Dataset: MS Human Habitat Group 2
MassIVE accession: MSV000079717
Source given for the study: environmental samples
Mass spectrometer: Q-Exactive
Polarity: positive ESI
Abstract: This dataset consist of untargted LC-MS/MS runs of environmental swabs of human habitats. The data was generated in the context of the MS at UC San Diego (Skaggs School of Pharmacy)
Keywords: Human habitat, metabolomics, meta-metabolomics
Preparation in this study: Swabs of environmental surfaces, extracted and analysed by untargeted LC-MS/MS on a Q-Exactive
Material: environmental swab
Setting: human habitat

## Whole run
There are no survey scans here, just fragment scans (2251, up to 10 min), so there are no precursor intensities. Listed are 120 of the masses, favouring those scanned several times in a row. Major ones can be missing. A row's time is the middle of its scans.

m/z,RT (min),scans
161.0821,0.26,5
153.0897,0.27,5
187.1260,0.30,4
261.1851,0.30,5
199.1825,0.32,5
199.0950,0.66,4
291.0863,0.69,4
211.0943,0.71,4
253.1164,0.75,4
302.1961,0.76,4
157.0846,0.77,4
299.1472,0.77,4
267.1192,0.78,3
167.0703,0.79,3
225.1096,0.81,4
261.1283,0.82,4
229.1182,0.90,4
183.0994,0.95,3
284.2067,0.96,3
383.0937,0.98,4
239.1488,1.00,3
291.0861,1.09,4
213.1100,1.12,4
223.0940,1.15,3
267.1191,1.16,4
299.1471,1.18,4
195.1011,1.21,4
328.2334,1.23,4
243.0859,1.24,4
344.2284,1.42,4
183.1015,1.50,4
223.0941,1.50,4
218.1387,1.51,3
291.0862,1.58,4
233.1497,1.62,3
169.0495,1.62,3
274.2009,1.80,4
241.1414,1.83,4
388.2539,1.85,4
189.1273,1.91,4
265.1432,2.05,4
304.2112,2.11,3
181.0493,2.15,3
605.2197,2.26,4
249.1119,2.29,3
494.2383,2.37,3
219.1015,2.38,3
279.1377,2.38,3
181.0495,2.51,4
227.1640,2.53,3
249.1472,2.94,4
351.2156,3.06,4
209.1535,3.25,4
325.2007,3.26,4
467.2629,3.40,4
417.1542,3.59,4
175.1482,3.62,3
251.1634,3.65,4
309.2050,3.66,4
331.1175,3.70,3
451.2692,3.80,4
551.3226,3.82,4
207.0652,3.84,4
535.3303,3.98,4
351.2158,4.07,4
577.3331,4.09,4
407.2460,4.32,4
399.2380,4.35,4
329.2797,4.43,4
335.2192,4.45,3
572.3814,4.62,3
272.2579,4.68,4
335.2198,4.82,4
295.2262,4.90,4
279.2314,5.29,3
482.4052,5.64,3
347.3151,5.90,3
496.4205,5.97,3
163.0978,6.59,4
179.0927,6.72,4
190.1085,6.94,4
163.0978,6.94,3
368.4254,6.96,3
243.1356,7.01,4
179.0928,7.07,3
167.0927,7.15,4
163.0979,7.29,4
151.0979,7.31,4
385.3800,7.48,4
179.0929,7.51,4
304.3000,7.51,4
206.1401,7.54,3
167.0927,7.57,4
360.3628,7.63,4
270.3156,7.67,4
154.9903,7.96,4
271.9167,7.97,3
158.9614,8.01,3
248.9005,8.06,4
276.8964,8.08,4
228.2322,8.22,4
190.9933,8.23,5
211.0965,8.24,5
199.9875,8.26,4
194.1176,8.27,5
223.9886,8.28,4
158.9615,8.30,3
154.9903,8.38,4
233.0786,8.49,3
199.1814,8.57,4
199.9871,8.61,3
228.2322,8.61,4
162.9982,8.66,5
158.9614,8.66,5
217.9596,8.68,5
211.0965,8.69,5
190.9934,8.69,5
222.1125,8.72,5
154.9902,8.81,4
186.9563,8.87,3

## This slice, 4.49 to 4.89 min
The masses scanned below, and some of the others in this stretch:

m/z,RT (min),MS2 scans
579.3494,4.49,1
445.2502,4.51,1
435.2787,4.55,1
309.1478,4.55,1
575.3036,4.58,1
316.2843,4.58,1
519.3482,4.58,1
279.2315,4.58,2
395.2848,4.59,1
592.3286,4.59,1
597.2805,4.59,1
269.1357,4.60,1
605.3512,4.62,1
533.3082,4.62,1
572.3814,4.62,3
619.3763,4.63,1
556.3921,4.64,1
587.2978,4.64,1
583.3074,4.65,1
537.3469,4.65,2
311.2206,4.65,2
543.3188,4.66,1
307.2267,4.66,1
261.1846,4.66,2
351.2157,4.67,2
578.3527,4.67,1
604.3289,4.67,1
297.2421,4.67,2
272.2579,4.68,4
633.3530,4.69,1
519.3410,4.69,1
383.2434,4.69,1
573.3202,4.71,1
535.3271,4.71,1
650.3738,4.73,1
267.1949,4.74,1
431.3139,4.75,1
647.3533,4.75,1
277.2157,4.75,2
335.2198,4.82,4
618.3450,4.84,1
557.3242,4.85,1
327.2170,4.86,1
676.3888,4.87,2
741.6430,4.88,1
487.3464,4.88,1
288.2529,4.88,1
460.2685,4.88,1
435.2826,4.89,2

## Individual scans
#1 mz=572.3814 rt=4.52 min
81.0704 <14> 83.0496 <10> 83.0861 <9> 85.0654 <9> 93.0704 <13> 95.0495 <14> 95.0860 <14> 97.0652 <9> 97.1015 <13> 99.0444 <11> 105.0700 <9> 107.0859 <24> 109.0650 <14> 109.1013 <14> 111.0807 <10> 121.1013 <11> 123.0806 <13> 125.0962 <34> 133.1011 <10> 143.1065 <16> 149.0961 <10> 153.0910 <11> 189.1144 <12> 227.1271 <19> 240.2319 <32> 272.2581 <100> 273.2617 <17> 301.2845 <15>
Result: Tentative composition C30H54NO9+. The call may need more than this one scan.
Annotated peaks: 81.0704 C6H9+ | 83.0496 C5H7O+ | 83.0861 C6H11+ | 85.0654 C5H9O+ | 93.0704 C7H9+ | 95.0495 C6H7O+ | 95.0860 C7H11+ | 97.0652 C6H9O+ | 97.1015 C7H13+ | 99.0444 C5H7O2+ | 105.0700 C8H9+ | 107.0859 C8H11+ | 109.0650 C7H9O+ | 109.1013 C8H13+ | 111.0807 C7H11O+ | 143.1065 C8H15O2+ | 153.0910 C9H13O2+ | 189.1144 C12H15NO+• | 227.1271 C12H19O4+ | 240.2319 C15H30NO+ | 272.2581 C16H34NO2+

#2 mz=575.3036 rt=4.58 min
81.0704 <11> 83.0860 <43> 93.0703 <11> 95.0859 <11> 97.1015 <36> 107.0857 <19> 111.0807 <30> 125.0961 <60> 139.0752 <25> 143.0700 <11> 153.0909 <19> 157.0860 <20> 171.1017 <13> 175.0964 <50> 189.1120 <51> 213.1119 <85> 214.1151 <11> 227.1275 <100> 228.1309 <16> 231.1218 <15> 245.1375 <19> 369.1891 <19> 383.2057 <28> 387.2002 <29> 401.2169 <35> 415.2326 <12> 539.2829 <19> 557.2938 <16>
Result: Tentative composition C28H47O12+.
Annotated peaks: 81.0704 C6H9+ | 83.0860 C6H11+ | 93.0703 C7H9+ | 95.0859 C7H11+ | 97.1015 C7H13+ | 107.0857 C8H11+ | 111.0807 C7H11O+ | 139.0752 C8H11O2+ | 143.0700 C7H11O3+ | 153.0909 C9H13O2+ | 157.0860 C8H13O3+ | 171.1017 C9H15O3+ | 175.0964 C8H15O4+ | 189.1120 C9H17O4+ | 213.1119 C11H17O4+ | 227.1275 C12H19O4+ | 383.2057 C20H31O7+ | 387.2002 C19H31O8+ | 401.2169 C20H33O8+ | 415.2326 C21H35O8+ | 557.2938 C28H45O11+ loss of H2O

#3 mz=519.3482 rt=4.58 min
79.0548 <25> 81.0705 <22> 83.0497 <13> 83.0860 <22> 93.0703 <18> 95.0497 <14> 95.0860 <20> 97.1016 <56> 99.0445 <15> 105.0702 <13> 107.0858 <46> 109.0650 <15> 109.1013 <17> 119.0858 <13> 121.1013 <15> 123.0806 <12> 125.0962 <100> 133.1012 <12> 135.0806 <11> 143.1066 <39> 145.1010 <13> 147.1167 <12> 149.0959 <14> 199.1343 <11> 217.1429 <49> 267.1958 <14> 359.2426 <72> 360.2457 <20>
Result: Small ions: 147.1167 C11H15+, 145.1010 C11H13+, 143.1066 C8H15O2+, 119.0858 C9H11+, 109.1013 C8H13+, 109.0650 C7H9O+, 107.0858 C8H11+, 105.0702 C8H9+, 99.0445 C5H7O2+, 97.1016 C7H13+, 95.0860 C7H11+, 95.0497 C6H7O+, 93.0703 C7H9+, 83.0860 C6H11+, 83.0497 C5H7O+, 81.0705 C6H9+, 79.0548 C6H7+.

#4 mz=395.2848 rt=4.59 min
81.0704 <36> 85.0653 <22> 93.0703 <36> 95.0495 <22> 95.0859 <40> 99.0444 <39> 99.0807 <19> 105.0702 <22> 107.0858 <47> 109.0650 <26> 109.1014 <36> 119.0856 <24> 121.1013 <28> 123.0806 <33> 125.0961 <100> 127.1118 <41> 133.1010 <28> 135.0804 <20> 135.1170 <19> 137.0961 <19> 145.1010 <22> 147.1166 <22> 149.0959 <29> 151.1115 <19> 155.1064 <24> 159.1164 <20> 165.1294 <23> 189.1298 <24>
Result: Small ions: 159.1164 C12H15+, 147.1166 C11H15+, 145.1010 C11H13+, 137.0961 C9H13O+, 135.1170 C10H15+, 127.1118 C8H15O+, 119.0856 C9H11+, 109.1014 C8H13+, 109.0650 C7H9O+, 107.0858 C8H11+, 105.0702 C8H9+, 99.0807 C6H11O+, 99.0444 C5H7O2+, 95.0859 C7H11+, 95.0495 C6H7O+, 93.0703 C7H9+, 85.0653 C5H9O+, 81.0704 C6H9+.

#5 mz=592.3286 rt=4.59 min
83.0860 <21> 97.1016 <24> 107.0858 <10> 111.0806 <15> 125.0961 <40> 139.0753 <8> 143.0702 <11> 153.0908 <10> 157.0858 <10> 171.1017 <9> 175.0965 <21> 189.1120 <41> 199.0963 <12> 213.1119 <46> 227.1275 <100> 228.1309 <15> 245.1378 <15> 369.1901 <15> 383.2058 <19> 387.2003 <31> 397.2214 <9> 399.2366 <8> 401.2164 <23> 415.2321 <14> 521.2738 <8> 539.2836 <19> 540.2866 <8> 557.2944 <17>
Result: Tentative composition C28H50NO12+.
Annotated peaks: 83.0860 C6H11+ | 97.1016 C7H13+ | 107.0858 C8H11+ | 111.0806 C7H11O+ | 139.0753 C8H11O2+ | 143.0702 C7H11O3+ | 153.0908 C9H13O2+ | 157.0858 C8H13O3+ | 171.1017 C9H15O3+ | 175.0965 C8H15O4+ | 189.1120 C9H17O4+ | 199.0963 C10H15O4+ | 213.1119 C11H17O4+ | 227.1275 C12H19O4+ | 245.1378 C12H21O5+ | 369.1901 C19H29O7+ | 383.2058 C20H31O7+ | 387.2003 C19H31O8+ | 397.2214 C21H33O7+ | 399.2366 C21H35O7+ | 401.2164 C20H33O8+ | 415.2321 C21H35O8+ | 521.2738 C28H41O9+ | 539.2836 C28H43O10+ loss of 2 H2O + NH3 | 557.2944 C28H45O11+ loss of H2O + NH3

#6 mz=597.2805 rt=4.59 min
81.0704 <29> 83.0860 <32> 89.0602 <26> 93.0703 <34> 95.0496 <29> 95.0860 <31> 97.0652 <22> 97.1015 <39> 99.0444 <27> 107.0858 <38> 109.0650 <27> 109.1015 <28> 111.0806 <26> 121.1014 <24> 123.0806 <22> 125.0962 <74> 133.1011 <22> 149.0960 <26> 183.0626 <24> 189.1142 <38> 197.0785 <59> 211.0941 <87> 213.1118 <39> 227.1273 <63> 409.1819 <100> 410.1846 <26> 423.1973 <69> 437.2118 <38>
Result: Small ions: 111.0806 C7H11O+, 109.1015 C8H13+, 109.0650 C7H9O+, 107.0858 C8H11+, 99.0444 C5H7O2+, 97.1015 C7H13+, 97.0652 C6H9O+, 95.0860 C7H11+, 95.0496 C6H7O+, 93.0703 C7H9+, 89.0602 C4H9O2+, 83.0860 C6H11+, 81.0704 C6H9+. Possible markers: 89.0602 (polyethylene glycol unit).

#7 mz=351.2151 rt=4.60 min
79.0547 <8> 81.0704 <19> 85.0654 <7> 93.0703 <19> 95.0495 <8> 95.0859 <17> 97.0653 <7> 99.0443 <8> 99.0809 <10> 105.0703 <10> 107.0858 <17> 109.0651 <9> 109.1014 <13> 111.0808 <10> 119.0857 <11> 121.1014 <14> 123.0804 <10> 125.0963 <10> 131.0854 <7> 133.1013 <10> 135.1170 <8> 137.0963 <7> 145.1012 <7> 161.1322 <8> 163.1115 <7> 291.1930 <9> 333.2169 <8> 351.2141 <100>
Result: Tentative composition C18H32NaO5+.
Annotated peaks: 79.0547 C6H7+ | 81.0704 C6H9+ | 85.0654 C5H9O+ | 93.0703 C7H9+ | 95.0495 C6H7O+ | 95.0859 C7H11+ | 97.0653 C6H9O+ | 99.0443 C5H7O2+ | 99.0809 C6H11O+ | 105.0703 C8H9+ | 107.0858 C8H11+ | 109.0651 C7H9O+ | 109.1014 C8H13+ | 111.0808 C7H11O+ | 119.0857 C9H11+ | 131.0854 C10H11+ | 135.1170 C10H15+ | 137.0963 C9H13O+ | 145.1012 C11H13+ | 161.1322 C12H17+ | 163.1115 C11H15O+ | 291.1930 C16H28NaO3+ loss of C2H4O2 | 351.2141 C18H32NaO5+ precursor

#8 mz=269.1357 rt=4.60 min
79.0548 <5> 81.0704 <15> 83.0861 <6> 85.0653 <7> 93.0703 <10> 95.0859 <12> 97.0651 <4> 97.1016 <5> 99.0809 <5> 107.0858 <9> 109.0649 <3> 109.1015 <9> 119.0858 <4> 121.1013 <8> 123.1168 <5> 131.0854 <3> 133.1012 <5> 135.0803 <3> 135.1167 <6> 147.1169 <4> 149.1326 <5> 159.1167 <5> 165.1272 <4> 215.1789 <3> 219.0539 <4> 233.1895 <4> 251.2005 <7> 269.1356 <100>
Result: Tentative composition C12H22NaO5+.
Annotated peaks: 79.0548 C6H7+ | 81.0704 C6H9+ | 83.0861 C6H11+ | 85.0653 C5H9O+ | 93.0703 C7H9+ | 95.0859 C7H11+ | 97.0651 C6H9O+ | 97.1016 C7H13+ | 99.0809 C6H11O+ | 107.0858 C8H11+ | 109.0649 C7H9O+ | 109.1015 C8H13+ | 119.0858 C9H11+ | 123.1168 C9H15+ | 131.0854 C10H11+ | 135.1167 C10H15+ | 147.1169 C11H15+ | 149.1326 C11H17+ | 165.1272 C11H17O+ | 269.1356 C12H22NaO5+ precursor

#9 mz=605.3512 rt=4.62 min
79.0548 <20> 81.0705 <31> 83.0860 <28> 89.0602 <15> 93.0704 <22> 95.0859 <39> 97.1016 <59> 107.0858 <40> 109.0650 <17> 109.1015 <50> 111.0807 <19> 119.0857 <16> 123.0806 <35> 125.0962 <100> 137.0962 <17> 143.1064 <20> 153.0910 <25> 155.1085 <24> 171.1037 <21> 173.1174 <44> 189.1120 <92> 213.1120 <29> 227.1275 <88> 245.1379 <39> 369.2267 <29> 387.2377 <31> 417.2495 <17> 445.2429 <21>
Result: Tentative composition C30H53O12+.
Annotated peaks: 79.0548 C6H7+ | 81.0705 C6H9+ | 83.0860 C6H11+ | 89.0602 C4H9O2+ | 93.0704 C7H9+ | 95.0859 C7H11+ | 97.1016 C7H13+ | 107.0858 C8H11+ | 109.0650 C7H9O+ | 109.1015 C8H13+ | 111.0807 C7H11O+ | 119.0857 C9H11+ | 137.0962 C9H13O+ | 143.1064 C8H15O2+ | 153.0910 C9H13O2+ | 173.1174 C9H17O3+ | 189.1120 C9H17O4+ | 213.1120 C11H17O4+ | 227.1275 C12H19O4+ | 245.1379 C12H21O5+ | 369.2267 C20H33O6+ | 387.2377 C20H35O7+ | 417.2495 C21H37O8+ | 445.2429 C22H37O9+

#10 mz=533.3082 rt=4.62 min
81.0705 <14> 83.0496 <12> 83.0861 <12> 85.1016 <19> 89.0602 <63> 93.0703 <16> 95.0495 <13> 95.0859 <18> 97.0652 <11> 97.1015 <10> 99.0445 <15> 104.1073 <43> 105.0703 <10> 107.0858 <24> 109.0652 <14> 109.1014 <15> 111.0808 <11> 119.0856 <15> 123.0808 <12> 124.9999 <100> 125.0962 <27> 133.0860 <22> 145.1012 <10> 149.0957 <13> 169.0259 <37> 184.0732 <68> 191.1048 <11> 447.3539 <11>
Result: Small ions: 145.1012 C11H13+, 119.0856 C9H11+, 111.0808 C7H11O+, 109.1014 C8H13+, 109.0652 C7H9O+, 107.0858 C8H11+, 105.0703 C8H9+, 104.1073 C5H14NO+, 99.0445 C5H7O2+, 97.1015 C7H13+, 97.0652 C6H9O+, 95.0859 C7H11+, 95.0495 C6H7O+, 93.0703 C7H9+, 89.0602 C4H9O2+, 85.1016 C6H13+, 83.0861 C6H11+, 83.0496 C5H7O+, 81.0705 C6H9+. Possible markers: 104.1073 (choline), 89.0602 (polyethylene glycol unit).

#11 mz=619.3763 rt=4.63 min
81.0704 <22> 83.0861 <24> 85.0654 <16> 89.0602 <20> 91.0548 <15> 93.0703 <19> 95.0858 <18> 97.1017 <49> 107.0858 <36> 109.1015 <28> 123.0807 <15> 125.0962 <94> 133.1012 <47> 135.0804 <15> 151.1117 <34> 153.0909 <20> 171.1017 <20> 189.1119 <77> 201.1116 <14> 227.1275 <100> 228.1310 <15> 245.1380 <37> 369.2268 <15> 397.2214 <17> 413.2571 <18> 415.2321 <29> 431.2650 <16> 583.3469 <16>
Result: Small ions: 171.1017 C9H15O3+, 151.1117 C10H15O+, 109.1015 C8H13+, 107.0858 C8H11+, 97.1017 C7H13+, 95.0858 C7H11+, 93.0703 C7H9+, 91.0548 C7H7+, 89.0602 C4H9O2+, 85.0654 C5H9O+, 83.0861 C6H11+, 81.0704 C6H9+. Possible markers: 91.0548 (benzyl or tropylium), 89.0602 (polyethylene glycol unit).

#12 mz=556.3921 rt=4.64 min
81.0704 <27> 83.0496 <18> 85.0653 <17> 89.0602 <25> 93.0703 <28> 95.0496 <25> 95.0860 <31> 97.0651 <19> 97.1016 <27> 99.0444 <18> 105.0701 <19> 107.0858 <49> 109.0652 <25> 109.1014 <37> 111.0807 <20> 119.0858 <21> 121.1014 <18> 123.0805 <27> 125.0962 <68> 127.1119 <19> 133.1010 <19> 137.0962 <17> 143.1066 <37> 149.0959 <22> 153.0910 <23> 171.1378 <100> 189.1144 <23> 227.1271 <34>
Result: Small ions: 143.1066 C8H15O2+, 137.0962 C9H13O+, 127.1119 C8H15O+, 119.0858 C9H11+, 111.0807 C7H11O+, 109.1014 C8H13+, 109.0652 C7H9O+, 107.0858 C8H11+, 105.0701 C8H9+, 99.0444 C5H7O2+, 97.1016 C7H13+, 97.0651 C6H9O+, 95.0860 C7H11+, 95.0496 C6H7O+, 93.0703 C7H9+, 89.0602 C4H9O2+, 85.0653 C5H9O+, 83.0496 C5H7O+, 81.0704 C6H9+. Possible markers: 89.0602 (polyethylene glycol unit).

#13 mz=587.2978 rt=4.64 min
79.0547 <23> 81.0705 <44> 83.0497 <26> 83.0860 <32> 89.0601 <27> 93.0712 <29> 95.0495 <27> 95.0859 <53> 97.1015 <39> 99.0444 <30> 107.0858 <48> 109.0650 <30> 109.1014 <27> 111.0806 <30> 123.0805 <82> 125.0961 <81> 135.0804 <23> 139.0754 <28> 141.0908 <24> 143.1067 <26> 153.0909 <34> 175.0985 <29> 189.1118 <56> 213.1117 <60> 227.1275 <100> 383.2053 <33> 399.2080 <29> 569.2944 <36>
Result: Small ions: 143.1067 C8H15O2+, 111.0806 C7H11O+, 109.1014 C8H13+, 109.0650 C7H9O+, 107.0858 C8H11+, 99.0444 C5H7O2+, 97.1015 C7H13+, 95.0859 C7H11+, 95.0495 C6H7O+, 89.0601 C4H9O2+, 83.0860 C6H11+, 83.0497 C5H7O+, 81.0705 C6H9+, 79.0547 C6H7+. Possible markers: 89.0601 (polyethylene glycol unit).

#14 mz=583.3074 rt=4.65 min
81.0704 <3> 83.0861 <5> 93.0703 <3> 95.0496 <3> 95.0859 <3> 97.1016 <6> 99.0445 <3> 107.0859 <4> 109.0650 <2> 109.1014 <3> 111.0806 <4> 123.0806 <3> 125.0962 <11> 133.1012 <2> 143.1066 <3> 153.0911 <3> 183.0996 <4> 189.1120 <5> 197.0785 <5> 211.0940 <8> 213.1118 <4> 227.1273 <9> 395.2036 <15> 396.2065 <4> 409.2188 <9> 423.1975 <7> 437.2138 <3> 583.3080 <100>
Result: Tentative composition C28H48NaO11+.
Annotated peaks: 81.0704 C6H9+ | 83.0861 C6H11+ | 93.0703 C7H9+ | 95.0496 C6H7O+ | 95.0859 C7H11+ | 97.1016 C7H13+ | 99.0445 C5H7O2+ | 107.0859 C8H11+ | 109.0650 C7H9O+ | 109.1014 C8H13+ | 111.0806 C7H11O+ | 143.1066 C8H15O2+ | 153.0911 C9H13O2+ | 183.0996 C8H16NaO3+ | 189.1120 C9H17O4+ | 197.0785 C8H14NaO4+ | 211.0940 C9H16NaO4+ | 213.1118 C11H17O4+ | 227.1273 C12H19O4+ | 395.2036 C19H32NaO7+ | 409.2188 C20H34NaO7+ | 437.2138 C21H34NaO8+ | 583.3080 C28H48NaO11+ precursor

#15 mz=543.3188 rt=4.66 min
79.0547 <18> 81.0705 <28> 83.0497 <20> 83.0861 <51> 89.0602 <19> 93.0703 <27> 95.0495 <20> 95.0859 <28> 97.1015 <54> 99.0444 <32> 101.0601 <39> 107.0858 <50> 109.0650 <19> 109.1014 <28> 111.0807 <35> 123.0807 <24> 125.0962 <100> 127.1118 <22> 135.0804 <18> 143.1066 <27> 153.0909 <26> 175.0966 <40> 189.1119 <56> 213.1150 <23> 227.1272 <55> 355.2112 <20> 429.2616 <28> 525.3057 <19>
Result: Tentative formulas, best first: C27H48N2O7P+, score 0.84. The first would be C27H47N2O7P as [M+H]+. Assuming C27H48N2O7P+: fragment formulas: 227.1272 C12H19O4+, 189.1119 C9H17O4+, 175.0966 C8H15O4+, 153.0909 C9H13O2+, 143.1066 C8H15O2+, 127.1118 C8H15O+, 111.0807 C7H11O+, 109.1014 C8H13+, 109.0650 C7H9O+, 107.0858 C8H11+, 101.0601 C5H9O2+, 99.0444 C5H7O2+, 97.1015 C7H13+, 95.0859 C7H11+, 95.0495 C6H7O+, 93.0703 C7H9+, 83.0861 C6H11+, 83.0497 C5H7O+, 81.0705 C6H9+, 79.0547 C6H7+.

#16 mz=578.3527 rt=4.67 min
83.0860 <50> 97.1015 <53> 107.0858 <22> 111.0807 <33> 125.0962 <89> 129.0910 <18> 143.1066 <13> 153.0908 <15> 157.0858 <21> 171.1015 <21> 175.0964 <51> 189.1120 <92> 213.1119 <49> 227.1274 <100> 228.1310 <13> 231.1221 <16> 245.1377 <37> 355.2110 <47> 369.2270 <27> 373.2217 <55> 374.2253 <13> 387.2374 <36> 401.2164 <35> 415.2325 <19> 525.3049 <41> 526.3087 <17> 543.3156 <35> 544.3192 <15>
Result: Tentative composition C28H52NO11+.
Annotated peaks: 83.0860 C6H11+ | 97.1015 C7H13+ | 107.0858 C8H11+ | 111.0807 C7H11O+ | 129.0910 C7H13O2+ | 143.1066 C8H15O2+ | 153.0908 C9H13O2+ | 157.0858 C8H13O3+ | 171.1015 C9H15O3+ | 175.0964 C8H15O4+ | 189.1120 C9H17O4+ | 213.1119 C11H17O4+ | 227.1274 C12H19O4+ | 231.1221 C11H19O5+ | 245.1377 C12H21O5+ | 355.2110 C19H31O6+ | 369.2270 C20H33O6+ | 373.2217 C19H33O7+ | 387.2374 C20H35O7+ | 401.2164 C20H33O8+ | 415.2325 C21H35O8+ | 525.3049 C28H45O9+ loss of 2 H2O + NH3 | 543.3156 C28H47O10+ loss of H2O + NH3

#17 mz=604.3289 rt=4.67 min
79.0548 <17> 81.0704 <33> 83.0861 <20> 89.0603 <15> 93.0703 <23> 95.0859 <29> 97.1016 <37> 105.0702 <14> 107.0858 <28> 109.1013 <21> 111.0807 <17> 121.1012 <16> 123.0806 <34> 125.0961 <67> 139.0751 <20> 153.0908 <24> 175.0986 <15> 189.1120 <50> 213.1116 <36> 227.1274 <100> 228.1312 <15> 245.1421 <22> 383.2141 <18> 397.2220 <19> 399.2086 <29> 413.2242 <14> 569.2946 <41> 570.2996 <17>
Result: Neutral losses: H2O + NH3 to 569.2946. Small ions: 111.0807 C7H11O+, 109.1013 C8H13+, 107.0858 C8H11+, 105.0702 C8H9+, 97.1016 C7H13+, 95.0859 C7H11+, 93.0703 C7H9+, 89.0603 C4H9O2+, 83.0861 C6H11+, 81.0704 C6H9+, 79.0548 C6H7+.

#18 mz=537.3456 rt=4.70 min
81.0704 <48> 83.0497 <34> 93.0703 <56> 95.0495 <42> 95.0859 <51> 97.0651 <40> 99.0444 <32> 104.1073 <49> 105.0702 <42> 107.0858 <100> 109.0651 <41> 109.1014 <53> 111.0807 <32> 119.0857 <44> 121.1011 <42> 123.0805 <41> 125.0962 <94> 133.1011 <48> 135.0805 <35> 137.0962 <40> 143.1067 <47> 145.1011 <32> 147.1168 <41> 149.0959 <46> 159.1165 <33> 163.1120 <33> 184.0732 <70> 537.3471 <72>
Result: Small ions: 163.1120 C11H15O+, 159.1165 C12H15+, 147.1168 C11H15+, 145.1011 C11H13+, 143.1067 C8H15O2+, 137.0962 C9H13O+, 119.0857 C9H11+, 111.0807 C7H11O+, 109.1014 C8H13+, 109.0651 C7H9O+, 107.0858 C8H11+, 105.0702 C8H9+, 104.1073 C5H14NO+, 99.0444 C5H7O2+, 97.0651 C6H9O+, 95.0859 C7H11+, 95.0495 C6H7O+, 93.0703 C7H9+, 83.0497 C5H7O+, 81.0704 C6H9+. Possible markers: 104.1073 (choline).

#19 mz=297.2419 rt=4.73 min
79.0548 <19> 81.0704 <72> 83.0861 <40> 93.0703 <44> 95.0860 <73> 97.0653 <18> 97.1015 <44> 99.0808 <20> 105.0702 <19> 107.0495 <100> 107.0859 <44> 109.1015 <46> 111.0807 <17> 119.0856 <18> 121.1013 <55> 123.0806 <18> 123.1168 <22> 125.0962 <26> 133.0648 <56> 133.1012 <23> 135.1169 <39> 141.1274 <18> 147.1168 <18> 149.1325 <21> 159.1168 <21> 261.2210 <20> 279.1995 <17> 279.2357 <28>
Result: Ion formula C18H33O3+; adduct and structure open. A better scan would help confirm this.
Annotated peaks: 79.0548 C6H7+ | 81.0704 C6H9+ | 83.0861 C6H11+ | 93.0703 C7H9+ | 95.0860 C7H11+ | 97.0653 C6H9O+ | 97.1015 C7H13+ | 99.0808 C6H11O+ | 105.0702 C8H9+ | 107.0495 C7H7O+ | 107.0859 C8H11+ | 109.1015 C8H13+ | 111.0807 C7H11O+ | 119.0856 C9H11+ | 123.1168 C9H15+ | 133.0648 C9H9O+ | 135.1169 C10H15+ | 141.1274 C9H17O+ | 147.1168 C11H15+ | 149.1325 C11H17+ | 159.1168 C12H15+ | 261.2210 C18H29O+ loss of 2 H2O

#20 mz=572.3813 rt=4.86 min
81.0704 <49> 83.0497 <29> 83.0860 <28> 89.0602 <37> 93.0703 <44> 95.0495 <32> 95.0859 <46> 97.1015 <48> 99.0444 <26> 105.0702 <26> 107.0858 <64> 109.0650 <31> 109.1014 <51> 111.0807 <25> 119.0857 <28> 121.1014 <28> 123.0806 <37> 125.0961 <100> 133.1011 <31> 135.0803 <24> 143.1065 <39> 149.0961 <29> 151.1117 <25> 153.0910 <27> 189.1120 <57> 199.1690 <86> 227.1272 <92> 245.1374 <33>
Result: Tentative composition C30H54NO9+. The call may need more than this one scan.
Annotated peaks: 81.0704 C6H9+ | 83.0497 C5H7O+ | 83.0860 C6H11+ | 89.0602 C4H9O2+ | 93.0703 C7H9+ | 95.0495 C6H7O+ | 95.0859 C7H11+ | 97.1015 C7H13+ | 99.0444 C5H7O2+ | 105.0702 C8H9+ | 107.0858 C8H11+ | 109.0650 C7H9O+ | 109.1014 C8H13+ | 111.0807 C7H11O+ | 119.0857 C9H11+ | 143.1065 C8H15O2+ | 151.1117 C10H15O+ | 153.0910 C9H13O2+ | 189.1120 C9H17O4+ | 199.1690 C12H23O2+ | 227.1272 C12H19O4+

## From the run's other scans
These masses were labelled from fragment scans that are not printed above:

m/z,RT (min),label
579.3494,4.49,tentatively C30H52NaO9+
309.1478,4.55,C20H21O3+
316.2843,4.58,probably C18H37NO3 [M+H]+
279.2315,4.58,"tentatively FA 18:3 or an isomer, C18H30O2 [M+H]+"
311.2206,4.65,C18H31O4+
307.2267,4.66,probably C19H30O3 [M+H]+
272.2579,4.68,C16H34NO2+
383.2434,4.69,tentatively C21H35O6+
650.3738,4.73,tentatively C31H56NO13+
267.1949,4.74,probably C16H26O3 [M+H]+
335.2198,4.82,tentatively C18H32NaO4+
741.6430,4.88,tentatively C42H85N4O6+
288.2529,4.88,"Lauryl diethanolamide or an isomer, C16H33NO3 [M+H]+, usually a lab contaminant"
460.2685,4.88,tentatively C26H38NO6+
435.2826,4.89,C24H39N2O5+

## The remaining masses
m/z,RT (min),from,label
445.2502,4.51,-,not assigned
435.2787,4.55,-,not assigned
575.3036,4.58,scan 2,tentatively C28H47O12+
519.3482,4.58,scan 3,not assigned
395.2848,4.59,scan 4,not assigned
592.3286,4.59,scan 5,tentatively C28H50NO12+
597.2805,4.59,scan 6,not assigned
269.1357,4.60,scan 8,tentatively C12H22NaO5+
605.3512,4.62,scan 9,tentatively C30H53O12+
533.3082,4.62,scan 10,not assigned
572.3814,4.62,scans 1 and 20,tentatively C30H54NO9+
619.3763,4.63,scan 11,not assigned
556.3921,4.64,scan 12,not assigned
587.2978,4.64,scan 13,not assigned
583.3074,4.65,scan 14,tentatively C28H48NaO11+
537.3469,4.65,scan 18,not assigned
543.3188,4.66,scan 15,not assigned
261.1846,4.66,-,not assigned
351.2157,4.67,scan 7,tentatively C18H32NaO5+
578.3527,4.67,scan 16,tentatively C28H52NO11+
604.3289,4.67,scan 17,not assigned
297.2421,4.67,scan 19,probably C18H33O3+
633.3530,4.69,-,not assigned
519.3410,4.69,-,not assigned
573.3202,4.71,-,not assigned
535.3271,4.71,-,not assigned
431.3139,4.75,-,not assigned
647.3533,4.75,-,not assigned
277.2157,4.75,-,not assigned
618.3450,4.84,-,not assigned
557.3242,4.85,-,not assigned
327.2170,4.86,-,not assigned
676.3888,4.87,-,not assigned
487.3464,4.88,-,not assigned